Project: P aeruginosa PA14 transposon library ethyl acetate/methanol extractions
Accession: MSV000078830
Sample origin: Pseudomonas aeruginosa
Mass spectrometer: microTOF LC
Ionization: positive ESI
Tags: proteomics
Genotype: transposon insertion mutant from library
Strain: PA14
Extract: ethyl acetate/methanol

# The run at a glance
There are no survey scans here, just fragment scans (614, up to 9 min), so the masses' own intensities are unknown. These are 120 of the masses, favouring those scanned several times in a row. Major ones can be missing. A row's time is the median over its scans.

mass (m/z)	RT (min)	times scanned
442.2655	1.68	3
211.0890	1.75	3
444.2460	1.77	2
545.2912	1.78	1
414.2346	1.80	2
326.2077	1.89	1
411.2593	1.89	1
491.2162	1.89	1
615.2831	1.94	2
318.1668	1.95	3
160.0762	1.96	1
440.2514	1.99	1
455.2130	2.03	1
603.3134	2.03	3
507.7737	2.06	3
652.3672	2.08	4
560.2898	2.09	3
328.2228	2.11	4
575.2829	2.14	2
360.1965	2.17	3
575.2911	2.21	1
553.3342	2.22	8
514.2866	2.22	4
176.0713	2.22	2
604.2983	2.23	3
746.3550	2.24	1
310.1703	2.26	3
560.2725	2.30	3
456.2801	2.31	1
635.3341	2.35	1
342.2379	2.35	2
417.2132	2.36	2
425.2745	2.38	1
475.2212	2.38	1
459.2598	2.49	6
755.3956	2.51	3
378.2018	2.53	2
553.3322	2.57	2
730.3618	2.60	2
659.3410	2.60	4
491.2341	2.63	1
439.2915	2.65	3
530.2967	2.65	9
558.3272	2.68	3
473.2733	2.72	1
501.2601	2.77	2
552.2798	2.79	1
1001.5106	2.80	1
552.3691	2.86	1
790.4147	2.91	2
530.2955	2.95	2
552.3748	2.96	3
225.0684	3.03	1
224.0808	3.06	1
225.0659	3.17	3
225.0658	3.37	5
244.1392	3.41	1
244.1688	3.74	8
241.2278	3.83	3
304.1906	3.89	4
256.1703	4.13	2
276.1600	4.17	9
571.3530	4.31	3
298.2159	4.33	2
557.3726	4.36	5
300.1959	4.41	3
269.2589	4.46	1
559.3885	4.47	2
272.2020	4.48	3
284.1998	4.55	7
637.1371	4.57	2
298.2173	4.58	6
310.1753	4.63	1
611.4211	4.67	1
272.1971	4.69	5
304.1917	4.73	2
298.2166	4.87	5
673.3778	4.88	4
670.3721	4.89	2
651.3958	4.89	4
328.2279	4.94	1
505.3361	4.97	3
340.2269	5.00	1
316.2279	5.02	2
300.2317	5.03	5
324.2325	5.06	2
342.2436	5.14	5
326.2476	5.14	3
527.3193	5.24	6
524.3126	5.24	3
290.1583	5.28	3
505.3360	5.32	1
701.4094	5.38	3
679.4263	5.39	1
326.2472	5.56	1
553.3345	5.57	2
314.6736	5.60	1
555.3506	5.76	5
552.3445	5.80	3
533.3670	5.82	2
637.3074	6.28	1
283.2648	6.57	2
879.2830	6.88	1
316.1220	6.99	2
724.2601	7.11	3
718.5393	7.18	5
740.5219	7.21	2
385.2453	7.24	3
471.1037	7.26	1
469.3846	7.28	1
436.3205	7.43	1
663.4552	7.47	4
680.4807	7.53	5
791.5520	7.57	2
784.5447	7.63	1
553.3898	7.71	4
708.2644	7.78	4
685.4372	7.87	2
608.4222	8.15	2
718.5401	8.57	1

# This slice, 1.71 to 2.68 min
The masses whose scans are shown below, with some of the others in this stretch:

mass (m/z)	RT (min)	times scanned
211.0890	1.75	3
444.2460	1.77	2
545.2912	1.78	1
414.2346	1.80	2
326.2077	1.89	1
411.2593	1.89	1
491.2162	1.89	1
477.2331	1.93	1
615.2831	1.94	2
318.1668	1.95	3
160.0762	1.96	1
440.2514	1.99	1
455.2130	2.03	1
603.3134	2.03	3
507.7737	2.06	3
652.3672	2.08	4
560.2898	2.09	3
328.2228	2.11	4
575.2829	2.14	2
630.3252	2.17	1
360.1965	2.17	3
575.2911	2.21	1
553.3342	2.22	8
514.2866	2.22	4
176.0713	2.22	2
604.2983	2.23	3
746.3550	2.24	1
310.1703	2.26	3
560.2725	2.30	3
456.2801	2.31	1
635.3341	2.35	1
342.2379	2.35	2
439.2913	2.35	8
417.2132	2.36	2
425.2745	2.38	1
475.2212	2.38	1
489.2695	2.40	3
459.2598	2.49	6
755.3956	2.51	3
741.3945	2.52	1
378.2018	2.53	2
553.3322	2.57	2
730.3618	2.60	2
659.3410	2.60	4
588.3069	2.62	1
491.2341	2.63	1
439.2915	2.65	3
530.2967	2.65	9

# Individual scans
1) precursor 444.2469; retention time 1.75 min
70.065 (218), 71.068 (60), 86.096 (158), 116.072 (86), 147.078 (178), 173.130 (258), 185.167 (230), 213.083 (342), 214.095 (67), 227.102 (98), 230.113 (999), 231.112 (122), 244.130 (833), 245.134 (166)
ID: Likely formula C19H33N5O7 ([M+H]+, ion C19H34N5O7+). This scan alone may not settle the call. Estimated probability 0.90.
Ranked candidates for C19H33N5O7 [M+H]+: CC(C)C(NC(=O)C(N)C(C)O)C(=O)N1CCCC1C(=O)NC(CCC(N)=O)C(=O)O (in silico) (0.07); CCC(C)C(NC(=O)C(N)CO)C(=O)N1CCCC1C(=O)NC(CCC(N)=O)C(=O)O (in silico) (0.05); not listed (0.88)

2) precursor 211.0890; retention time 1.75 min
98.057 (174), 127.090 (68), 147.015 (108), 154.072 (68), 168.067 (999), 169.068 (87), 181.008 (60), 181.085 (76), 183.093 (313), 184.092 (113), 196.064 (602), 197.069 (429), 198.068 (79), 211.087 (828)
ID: Mass differences fit CO to 183.093. Tentatively Pyocyanin, C[n+]1c2ccccc2nc2c([O-])cccc21 (C13H10N2O, [M+H]+). This scan alone may not settle the call. Estimated probability 0.54.
Ranked candidates: Pyocyanin, C[n+]1c2ccccc2nc2c([O-])cccc21 as [M+H]+ (0.54); C[n+]1c2ccccc2nc2cc(O)ccc21 as [M]+ (0.07); not listed (0.39)

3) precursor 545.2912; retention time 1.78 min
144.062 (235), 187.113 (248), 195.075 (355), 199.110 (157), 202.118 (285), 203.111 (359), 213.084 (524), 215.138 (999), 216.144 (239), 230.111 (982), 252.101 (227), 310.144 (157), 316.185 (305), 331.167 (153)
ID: Likely formula C23H40N6O9 ([M+H]+, ion C23H41N6O9+). This scan alone may not settle the call. Estimated probability 0.73.
Ranked candidates for C23H40N6O9 [M+H]+: CC(C)C(NC(=O)C1CCCN1C(=O)C(NC(=O)C(CCC(N)=O)NC(=O)C(N)C(C)O)C(C)O)C(=O)O (in silico) (0.11); not listed (0.89)

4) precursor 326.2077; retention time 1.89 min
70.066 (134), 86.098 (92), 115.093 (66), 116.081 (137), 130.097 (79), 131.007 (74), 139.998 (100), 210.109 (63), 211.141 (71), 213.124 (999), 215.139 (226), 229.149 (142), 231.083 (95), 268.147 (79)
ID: Assigned ions: 215.139 C10H19N2O3+, 213.124 C10H17N2O3+, 116.081 C4H10N3O+, 70.066 C4H8N+. Likely formula C16H27N3O4 ([M+H]+, ion C16H28N3O4+). Estimated probability 0.83.
Ranked candidates for C16H27N3O4 [M+H]+: Ile-Pro-Pro, CCC(C)C(N)C(=O)N1CCCC1C(=O)N1CCCC1C(=O)O (0.38); Leu-Pro-Pro, CC(C)CC(N)C(=O)N1CCCC1C(=O)N1CCCC1C(=O)O (0.33); not listed (0.29)

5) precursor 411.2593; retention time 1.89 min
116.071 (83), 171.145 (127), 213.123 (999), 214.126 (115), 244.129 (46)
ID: Tentatively CC(C)C(N)C(=O)NC(C(=O)N1CCCC1C(=O)N1CCCC1C(=O)O)C(C)C or a related isomer (C20H34N4O5, [M+H]+). This scan alone may not settle the call. Estimated probability 0.50.

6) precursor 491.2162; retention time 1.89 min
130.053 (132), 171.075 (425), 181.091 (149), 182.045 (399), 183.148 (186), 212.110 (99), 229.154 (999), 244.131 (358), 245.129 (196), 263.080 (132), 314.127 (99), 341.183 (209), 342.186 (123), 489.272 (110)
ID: Likely formula C20H34N4O8S ([M+H]+, ion C20H35N4O8S+). Estimated probability 0.88. Likely class: Polypeptides. This scan alone may not settle the call.

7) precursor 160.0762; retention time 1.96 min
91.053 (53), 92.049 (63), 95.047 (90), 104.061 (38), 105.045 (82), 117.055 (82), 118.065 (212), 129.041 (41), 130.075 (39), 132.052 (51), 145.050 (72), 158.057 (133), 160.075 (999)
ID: Mass differences fit C2H2O to 118.065. Likely formula C10H9NO ([M+H]+, ion C10H10NO+). Estimated probability 0.90.
Ranked candidates for C10H9NO [M+H]+: Hydroxymethylquinoline, Cc1cc(O)c2ccccc2n1 (0.39); 1-isocyanato-2-prop-1-en-2-ylbenzene, C=C(C)c1ccccc1N=C=O (0.04); not listed (0.57)

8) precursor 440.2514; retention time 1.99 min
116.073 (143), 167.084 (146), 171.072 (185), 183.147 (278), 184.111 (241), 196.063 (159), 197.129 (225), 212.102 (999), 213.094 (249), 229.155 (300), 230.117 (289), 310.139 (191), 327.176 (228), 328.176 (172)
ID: Likely formula C20H33N5O6 ([M+H]+, ion C20H34N5O6+). This scan alone may not settle the call. Estimated probability 0.84.
Ranked candidates for C20H33N5O6 [M+H]+: CCC(C)C(N)C(=O)N1CCCC1C(=O)NC(CC(N)=O)C(=O)N1CCCC1C(=O)O (in silico) (0.05); CC(C)CC(N)C(=O)N1CCCC1C(=O)NC(CC(N)=O)C(=O)N1CCCC1C(=O)O (in silico) (0.05); not listed (0.90)

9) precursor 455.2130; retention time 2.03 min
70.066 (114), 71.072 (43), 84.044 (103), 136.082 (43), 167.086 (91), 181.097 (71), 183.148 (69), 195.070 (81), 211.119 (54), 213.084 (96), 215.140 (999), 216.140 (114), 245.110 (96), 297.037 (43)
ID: Likely formula C20H30N4O8 ([M+H]+, ion C20H31N4O8+). This scan alone may not settle the call. Estimated probability 0.82.
Ranked candidates for C20H30N4O8 [M+H]+: CC(C)C(NC(=O)C1CCCN1C(=O)C(CCC(=O)O)NC(=O)C1CCC(=O)N1)C(=O)O (in silico) (0.13); not listed (0.87)

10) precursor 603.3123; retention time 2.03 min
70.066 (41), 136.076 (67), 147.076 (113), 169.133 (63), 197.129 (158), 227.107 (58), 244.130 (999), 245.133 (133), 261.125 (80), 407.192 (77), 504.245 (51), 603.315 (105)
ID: Peaks explained: 244.130 C10H18N3O4+, 197.129 C10H17N2O2+, 147.076 C5H11N2O3+, 136.076 C8H10NO+. Likely CC(C)C(N)C(=O)N1CCCC1C(=O)NC(Cc1ccc(O)cc1)C(=O)N1CCCC1C(=O)NC(CCC(N)=O)C(=O)O or a close isomer (C29H42N6O8, [M+H]+). Estimated probability 0.76. Likely class: Polypeptides.

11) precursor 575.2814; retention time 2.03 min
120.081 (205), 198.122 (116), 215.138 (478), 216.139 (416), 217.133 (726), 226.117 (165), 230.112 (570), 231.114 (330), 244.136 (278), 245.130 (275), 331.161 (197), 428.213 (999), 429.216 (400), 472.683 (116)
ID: Likely NC(=O)CCC(NC(=O)C1CCCN1C(=O)C1CCCN1C(=O)C(N)Cc1ccccc1)C(=O)NC(CO)C(=O)O or a close isomer (C27H38N6O8, [M+H]+). Estimated probability 0.71. Likely class: Polypeptides. This scan alone may not settle the call.

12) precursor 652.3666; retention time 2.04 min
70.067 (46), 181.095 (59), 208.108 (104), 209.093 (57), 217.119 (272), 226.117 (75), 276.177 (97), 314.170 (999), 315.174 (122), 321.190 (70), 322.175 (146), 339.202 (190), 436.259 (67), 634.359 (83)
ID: Assigned product ions: 634.359 C30H48N7O8+, 208.108 C10H14N3O2+. Likely formula C30H49N7O9 ([M+H]+, ion C30H50N7O9+). Estimated probability 0.89. Likely class: Polypeptides.
Ranked candidates for C30H49N7O9 [M+H]+: CC(C)CC(NC(=O)C1CCCN1C(=O)C(N)CCC(N)=O)C(=O)N1CCCC1C(=O)N1CCCC1C(=O)NC(C(=O)O)C(C)O (in silico) (0.13); not listed (0.87)

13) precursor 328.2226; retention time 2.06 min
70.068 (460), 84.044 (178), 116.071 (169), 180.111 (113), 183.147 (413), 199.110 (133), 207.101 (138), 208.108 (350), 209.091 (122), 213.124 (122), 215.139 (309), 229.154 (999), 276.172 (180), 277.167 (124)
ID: Assigned ions: 276.172 C15H22N3O2+, 229.154 C11H21N2O3+, 215.139 C10H19N2O3+, 213.124 C10H17N2O3+, 116.071 C5H10NO2+, 84.044 C4H6NO+. Likely formula C16H29N3O4 ([M+H]+, ion C16H30N3O4+). Estimated probability 0.94.
Ranked candidates for C16H29N3O4 [M+H]+: Diprotin B, CC(C)CC(NC(=O)C1CCCN1C(=O)C(N)C(C)C)C(=O)O (0.14); CCC(C)C(NC(=O)C1CCCN1C(=O)C(N)C(C)C)C(=O)O (0.10); not listed (0.76)

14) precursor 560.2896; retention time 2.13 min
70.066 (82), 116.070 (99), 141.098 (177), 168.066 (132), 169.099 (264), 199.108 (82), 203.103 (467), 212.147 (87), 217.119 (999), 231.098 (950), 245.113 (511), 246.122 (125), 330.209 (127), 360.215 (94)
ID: Likely formula C24H41N5O10 ([M+H]+, ion C24H42N5O10+). Estimated probability 0.83. Likely class: Polypeptides. This scan alone may not settle the call.
Ranked candidates for C24H41N5O10 [M+H]+: CCC(C)C(NC(=O)C(CCC(=O)O)NC(=O)C(N)C(C)O)C(=O)N1CCCC1C(=O)NC(C(=O)O)C(C)O (in silico) (0.10); CC(C)CC(NC(=O)C(CCC(=O)O)NC(=O)C(N)C(C)O)C(=O)N1CCCC1C(=O)NC(C(=O)O)C(C)O (in silico) (0.06); not listed (0.84)

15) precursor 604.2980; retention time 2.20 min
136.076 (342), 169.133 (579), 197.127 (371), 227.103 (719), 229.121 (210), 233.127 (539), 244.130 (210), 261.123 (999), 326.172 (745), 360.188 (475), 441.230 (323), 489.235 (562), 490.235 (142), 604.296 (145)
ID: Tentatively beta-casochemotide-1, CC(C)C(NC(=O)C1CCCN1C(=O)C(N)Cc1ccc(O)cc1)C(=O)NC(CCC(=O)O)C(=O)N1CCCC1C(=O)O or a related isomer (C29H41N5O9, [M+H]+). Estimated probability 0.51. Likely class: Polypeptides. This scan alone may not settle the call.
Ranked candidates for C29H41N5O9 [M+H]+: beta-casochemotide-1, CC(C)C(NC(=O)C1CCCN1C(=O)C(N)Cc1ccc(O)cc1)C(=O)NC(CCC(=O)O)C(=O)N1CCCC1C(=O)O (0.37); not listed (0.63)

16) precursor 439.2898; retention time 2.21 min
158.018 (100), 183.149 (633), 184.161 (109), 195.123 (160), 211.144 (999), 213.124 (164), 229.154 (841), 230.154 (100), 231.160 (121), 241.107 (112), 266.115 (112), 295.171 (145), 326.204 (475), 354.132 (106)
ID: Likely formula C22H38N4O5 ([M+H]+, ion C22H39N4O5+). Estimated probability 0.86. Likely class: Polypeptides. This scan alone may not settle the call.
Ranked candidates for C22H38N4O5 [M+H]+: CCC(C)C(N)C(=O)N1CCCC1C(=O)NC(CC(C)C)C(=O)N1CCCC1C(=O)O (in silico) (0.06); CC(C)CC(N)C(=O)N1CCCC1C(=O)NC(CC(C)C)C(=O)N1CCCC1C(=O)O (in silico) (0.05); CCC(C)C(NC(=O)C1CCCN1C(=O)C(N)CC(C)C)C(=O)N1CCCC1C(=O)O (in silico) (0.03); not listed (0.86)

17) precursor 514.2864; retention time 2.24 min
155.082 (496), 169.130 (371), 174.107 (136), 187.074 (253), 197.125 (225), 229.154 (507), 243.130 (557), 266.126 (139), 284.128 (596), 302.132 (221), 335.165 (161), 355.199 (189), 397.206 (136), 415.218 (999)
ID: Likely formula C23H39N5O8 ([M+H]+, ion C23H40N5O8+). This scan alone may not settle the call. Estimated probability 0.83.

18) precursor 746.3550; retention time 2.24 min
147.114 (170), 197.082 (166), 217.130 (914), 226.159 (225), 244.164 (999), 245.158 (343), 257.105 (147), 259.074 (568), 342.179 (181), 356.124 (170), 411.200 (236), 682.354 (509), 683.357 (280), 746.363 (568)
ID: Likely formula C35H51N7O9S ([M+H]+, ion C35H52N7O9S+). This scan alone may not settle the call. Estimated probability 0.72.
Ranked candidates for C35H51N7O9S [M+H]+: CS(=O)CCC(NC(=O)C1CCC(=O)N1)C(=O)N1CCCC1C(=O)NC(Cc1ccccc1)C(=O)N1CCCC1C(=O)NC(CCCCN)C(=O)O (in silico) (0.14); not listed (0.86)

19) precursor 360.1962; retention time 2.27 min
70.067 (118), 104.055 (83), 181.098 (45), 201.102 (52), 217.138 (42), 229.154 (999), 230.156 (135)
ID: Likely formula C16H29N3O4S ([M+H]+, ion C16H30N3O4S+). Estimated probability 0.90.
Ranked candidates for C16H29N3O4S [M+H]+: Met-Pro-Ile, CCC(C)C(NC(=O)C1CCCN1C(=O)C(N)CCSC)C(=O)O (0.26); Met-Pro-Leu, CSCCC(N)C(=O)N1CCCC1C(=O)NC(CC(C)C)C(=O)O (0.21); not listed (0.53)

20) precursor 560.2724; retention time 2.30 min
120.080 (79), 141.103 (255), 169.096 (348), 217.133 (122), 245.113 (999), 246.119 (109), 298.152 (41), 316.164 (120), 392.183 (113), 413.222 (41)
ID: Assigned ions: 245.113 C10H17N2O5+, 217.133 C13H17N2O+, 169.096 C8H13N2O2+, 141.103 C7H13N2O+, 120.080 C8H10N+. Likely CC(N)C(=O)N1CCCC1C(=O)NC(Cc1ccccc1)C(=O)N1CCCC1C(=O)NC(CCC(=O)O)C(=O)O or a close isomer (C27H37N5O8, [M+H]+). Estimated probability 0.76. Likely class: Polypeptides.

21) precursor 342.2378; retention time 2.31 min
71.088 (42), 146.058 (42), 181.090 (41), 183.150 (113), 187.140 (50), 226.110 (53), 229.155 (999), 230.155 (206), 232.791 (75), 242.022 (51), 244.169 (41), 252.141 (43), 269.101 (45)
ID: Peaks explained: 230.155 C15H20NO+, 229.155 C11H21N2O3+, 226.110 C11H16NO4+, 183.150 C10H19N2O+. Likely diprotin A, CCC(C)C(N)C(=O)N1CCCC1C(=O)NC(C(=O)O)C(C)CC or a close isomer (C17H31N3O4, [M+H]+). Estimated probability 0.87.
Ranked candidates for C17H31N3O4 [M+H]+: diprotin A, CCC(C)C(N)C(=O)N1CCCC1C(=O)NC(C(=O)O)C(C)CC (0.37); Ile-Pro-Leu, CCC(C)C(N)C(=O)N1CCCC1C(=O)NC(CC(C)C)C(=O)O (0.06); Leu-Pro-Ile, CCC(C)C(NC(=O)C1CCCN1C(=O)C(N)CC(C)C)C(=O)O (0.05); not listed (0.52)

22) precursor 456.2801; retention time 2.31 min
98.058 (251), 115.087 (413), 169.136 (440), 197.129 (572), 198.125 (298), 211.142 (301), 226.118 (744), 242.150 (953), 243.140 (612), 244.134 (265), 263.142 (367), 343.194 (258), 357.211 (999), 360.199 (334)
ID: Assigned ions: 357.211 C16H29N4O5+, 243.140 C16H19O2+, 242.150 C11H20N3O3+, 226.118 C10H16N3O3+. Likely formula C21H37N5O6 ([M+H]+, ion C21H38N5O6+). Estimated probability 0.77.
Ranked candidates for C21H37N5O6 [M+H]+: CC(C)CC(NC(=O)C(CCC(N)=O)NC(=O)C1CCCN1C(=O)C(N)C(C)C)C(=O)O (in silico) (0.07); CCC(C)C(NC(=O)C(CCC(N)=O)NC(=O)C1CCCN1C(=O)C(N)C(C)C)C(=O)O (in silico) (0.04); not listed (0.89)

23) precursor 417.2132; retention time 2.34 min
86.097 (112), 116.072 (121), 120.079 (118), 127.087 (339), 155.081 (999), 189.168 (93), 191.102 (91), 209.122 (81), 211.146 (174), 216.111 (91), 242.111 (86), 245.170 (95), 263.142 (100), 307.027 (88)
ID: Assigned product ions: 155.081 C7H11N2O2+, 127.087 C6H11N2O+. Best ion formula, uncertain: C21H29N4O5+. Estimated probability 0.58.
Ranked candidates for C21H28N4O5 [M+H]+: NC(Cc1ccccc1)C(=O)N1CCCC1C(=O)NCC(=O)N1CCCC1C(=O)O (0.31); NCC(=O)N1CCCC1C(=O)NC(Cc1ccccc1)C(=O)N1CCCC1C(=O)O (in silico) (0.03); not listed (0.66)

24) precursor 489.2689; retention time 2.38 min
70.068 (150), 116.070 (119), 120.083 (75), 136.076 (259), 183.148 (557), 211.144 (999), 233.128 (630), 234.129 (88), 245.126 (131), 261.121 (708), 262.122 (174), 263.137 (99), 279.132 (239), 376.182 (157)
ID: Fragments: 233.128 C13H17N2O2+, 211.144 C11H19N2O2+, 183.148 C10H19N2O+, 136.076 C8H10NO+. Tentatively CC(C)CC(N)C(=O)N1CCCC1C(=O)NC(Cc1ccc(O)cc1)C(=O)N1CCCC1C(=O)O or a related isomer (C25H36N4O6, [M+H]+). Estimated probability 0.52. Likely class: Polypeptides.
Ranked candidates for C25H36N4O6 [M+H]+: CC(C)CC(N)C(=O)N1CCCC1C(=O)NC(Cc1ccc(O)cc1)C(=O)N1CCCC1C(=O)O (0.34); CCC(C)C(N)C(=O)N1CCCC1C(=O)NC(Cc1ccc(O)cc1)C(=O)N1CCCC1C(=O)O (in silico) (0.06); not listed (0.60)

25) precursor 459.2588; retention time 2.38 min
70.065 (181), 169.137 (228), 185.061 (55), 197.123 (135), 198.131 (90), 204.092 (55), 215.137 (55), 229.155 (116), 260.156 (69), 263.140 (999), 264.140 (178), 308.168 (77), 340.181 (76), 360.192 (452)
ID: Likely formula C24H34N4O5 ([M+H]+, ion C24H35N4O5+). Estimated probability 0.70.
Ranked candidates for C24H34N4O5 [M+H]+: CC(C)C(N)C(=O)N1CCCC1C(=O)N1CCCC1C(=O)NC(Cc1ccccc1)C(=O)O (in silico) (0.11); CC(C)C(NC(=O)C1CCCN1)C(=O)N1CCCC1C(=O)NC(Cc1ccccc1)C(=O)O (in silico) (0.04); not listed (0.85)

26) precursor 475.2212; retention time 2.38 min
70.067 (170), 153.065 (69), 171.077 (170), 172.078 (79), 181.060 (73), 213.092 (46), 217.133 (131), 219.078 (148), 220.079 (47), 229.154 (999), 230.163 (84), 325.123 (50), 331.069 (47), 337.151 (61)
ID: Likely formula C20H34N4O7S ([M+H]+, ion C20H35N4O7S+). This scan alone may not settle the call. Estimated probability 0.80.

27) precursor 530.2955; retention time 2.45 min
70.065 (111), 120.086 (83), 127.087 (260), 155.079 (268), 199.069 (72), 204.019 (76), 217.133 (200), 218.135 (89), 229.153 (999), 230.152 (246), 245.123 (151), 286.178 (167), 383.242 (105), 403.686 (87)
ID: Tentatively CCC(C)C(NC(=O)C1CCCN1C(=O)CNC(=O)C1CCCN1C(=O)C(N)Cc1ccccc1)C(=O)O or a related isomer (C27H39N5O6, [M+H]+). This scan alone may not settle the call. Estimated probability 0.51.
Ranked candidates for C27H39N5O6 [M+H]+: CCC(C)C(NC(=O)C1CCCN1C(=O)CNC(=O)C1CCCN1C(=O)C(N)Cc1ccccc1)C(=O)O (0.29); CC(C)CC(NC(=O)C1CCCN1C(=O)CNC(=O)C1CCCN1C(=O)C(N)Cc1ccccc1)C(=O)O (in silico) (0.07); CCC(C)C(NC(=O)C1CCCN1C(=O)C(Cc1ccccc1)NC(=O)C1CCCN1C(=O)CN)C(=O)O (0.03); not listed (0.61)

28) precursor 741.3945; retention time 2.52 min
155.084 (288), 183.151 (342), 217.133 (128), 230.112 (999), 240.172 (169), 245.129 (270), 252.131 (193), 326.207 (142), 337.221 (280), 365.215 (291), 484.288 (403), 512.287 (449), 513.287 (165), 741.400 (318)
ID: Peaks explained: 252.131 C7H18N5O5+, 217.133 C13H17N2O+, 183.151 C10H19N2O+, 155.084 C12H11+. Tentatively CCC(C)C(NC(=O)C1CCCN1C(=O)CNC(=O)C1CCCN1C(=O)C(N)Cc1ccccc1)C(=O)N1CCCC1C(=O)NC(CC(N)=O)C(=O)O or a related isomer (C36H52N8O9, [M+H]+). Estimated probability 0.51.

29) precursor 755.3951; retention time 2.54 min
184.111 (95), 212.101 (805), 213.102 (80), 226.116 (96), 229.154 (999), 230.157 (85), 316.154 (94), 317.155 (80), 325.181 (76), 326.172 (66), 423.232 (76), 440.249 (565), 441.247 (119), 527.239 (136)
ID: Likely formula C33H54N8O12 ([M+H]+, ion C33H55N8O12+). Estimated probability 0.86.

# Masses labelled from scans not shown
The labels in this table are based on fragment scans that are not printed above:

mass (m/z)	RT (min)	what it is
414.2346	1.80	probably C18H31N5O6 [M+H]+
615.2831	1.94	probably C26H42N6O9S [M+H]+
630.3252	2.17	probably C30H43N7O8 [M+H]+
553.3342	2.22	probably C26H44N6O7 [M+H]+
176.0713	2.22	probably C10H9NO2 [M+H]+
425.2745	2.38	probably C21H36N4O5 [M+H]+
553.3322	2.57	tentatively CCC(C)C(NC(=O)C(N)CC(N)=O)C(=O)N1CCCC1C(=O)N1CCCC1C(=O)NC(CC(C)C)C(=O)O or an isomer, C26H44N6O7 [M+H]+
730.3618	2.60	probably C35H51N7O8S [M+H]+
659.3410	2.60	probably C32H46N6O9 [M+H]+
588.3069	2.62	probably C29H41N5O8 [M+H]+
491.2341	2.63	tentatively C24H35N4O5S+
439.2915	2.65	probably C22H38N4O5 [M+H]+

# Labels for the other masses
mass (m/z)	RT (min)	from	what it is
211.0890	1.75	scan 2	tentatively Pyocyanin, C13H10N2O [M+H]+
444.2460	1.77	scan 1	probably C19H33N5O7 [M+H]+
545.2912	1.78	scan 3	probably C23H40N6O9 [M+H]+
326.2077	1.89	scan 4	probably C16H27N3O4 [M+H]+
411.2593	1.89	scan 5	tentatively CC(C)C(N)C(=O)NC(C(=O)N1CCCC1C(=O)N1CCCC1C(=O)O)C(C)C or an isomer, C20H34N4O5 [M+H]+
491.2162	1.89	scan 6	probably C20H34N4O8S [M+H]+
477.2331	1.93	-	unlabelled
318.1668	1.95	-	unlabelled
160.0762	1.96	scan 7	probably C10H9NO [M+H]+
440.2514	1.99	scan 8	probably C20H33N5O6 [M+H]+
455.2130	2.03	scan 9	probably C20H30N4O8 [M+H]+
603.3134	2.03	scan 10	likely CC(C)C(N)C(=O)N1CCCC1C(=O)NC(Cc1ccc(O)cc1)C(=O)N1CCCC1C(=O)NC(CCC(N)=O)C(=O)O or an isomer, C29H42N6O8 [M+H]+
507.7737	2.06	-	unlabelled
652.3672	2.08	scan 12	probably C30H49N7O9 [M+H]+
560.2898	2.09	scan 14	probably C24H41N5O10 [M+H]+
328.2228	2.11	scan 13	probably C16H29N3O4 [M+H]+
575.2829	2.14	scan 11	likely NC(=O)CCC(NC(=O)C1CCCN1C(=O)C1CCCN1C(=O)C(N)Cc1ccccc1)C(=O)NC(CO)C(=O)O or an isomer, C27H38N6O8 [M+H]+
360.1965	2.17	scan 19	probably C16H29N3O4S [M+H]+
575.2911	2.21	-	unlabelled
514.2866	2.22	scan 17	probably C23H39N5O8 [M+H]+
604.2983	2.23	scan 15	tentatively beta-casochemotide-1 or an isomer, C29H41N5O9 [M+H]+
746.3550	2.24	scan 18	probably C35H51N7O9S [M+H]+
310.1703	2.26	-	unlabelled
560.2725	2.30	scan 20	likely CC(N)C(=O)N1CCCC1C(=O)NC(Cc1ccccc1)C(=O)N1CCCC1C(=O)NC(CCC(=O)O)C(=O)O or an isomer, C27H37N5O8 [M+H]+
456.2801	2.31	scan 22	probably C21H37N5O6 [M+H]+
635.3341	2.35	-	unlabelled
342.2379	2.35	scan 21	likely diprotin A or an isomer, C17H31N3O4 [M+H]+
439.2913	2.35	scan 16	probably C22H38N4O5 [M+H]+
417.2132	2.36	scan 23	tentatively C21H29N4O5+
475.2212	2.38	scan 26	probably C20H34N4O7S [M+H]+
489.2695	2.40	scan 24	tentatively CC(C)CC(N)C(=O)N1CCCC1C(=O)NC(Cc1ccc(O)cc1)C(=O)N1CCCC1C(=O)O or an isomer, C25H36N4O6 [M+H]+
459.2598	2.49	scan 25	probably C24H34N4O5 [M+H]+
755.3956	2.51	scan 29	probably C33H54N8O12 [M+H]+
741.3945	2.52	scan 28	tentatively CCC(C)C(NC(=O)C1CCCN1C(=O)CNC(=O)C1CCCN1C(=O)C(N)Cc1ccccc1)C(=O)N1CCCC1C(=O)NC(CC(N)=O)C(=O)O or an isomer, C36H52N8O9 [M+H]+
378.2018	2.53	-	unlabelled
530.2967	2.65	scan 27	tentatively CCC(C)C(NC(=O)C1CCCN1C(=O)CNC(=O)C1CCCN1C(=O)C(N)Cc1ccccc1)C(=O)O or an isomer, C27H39N5O6 [M+H]+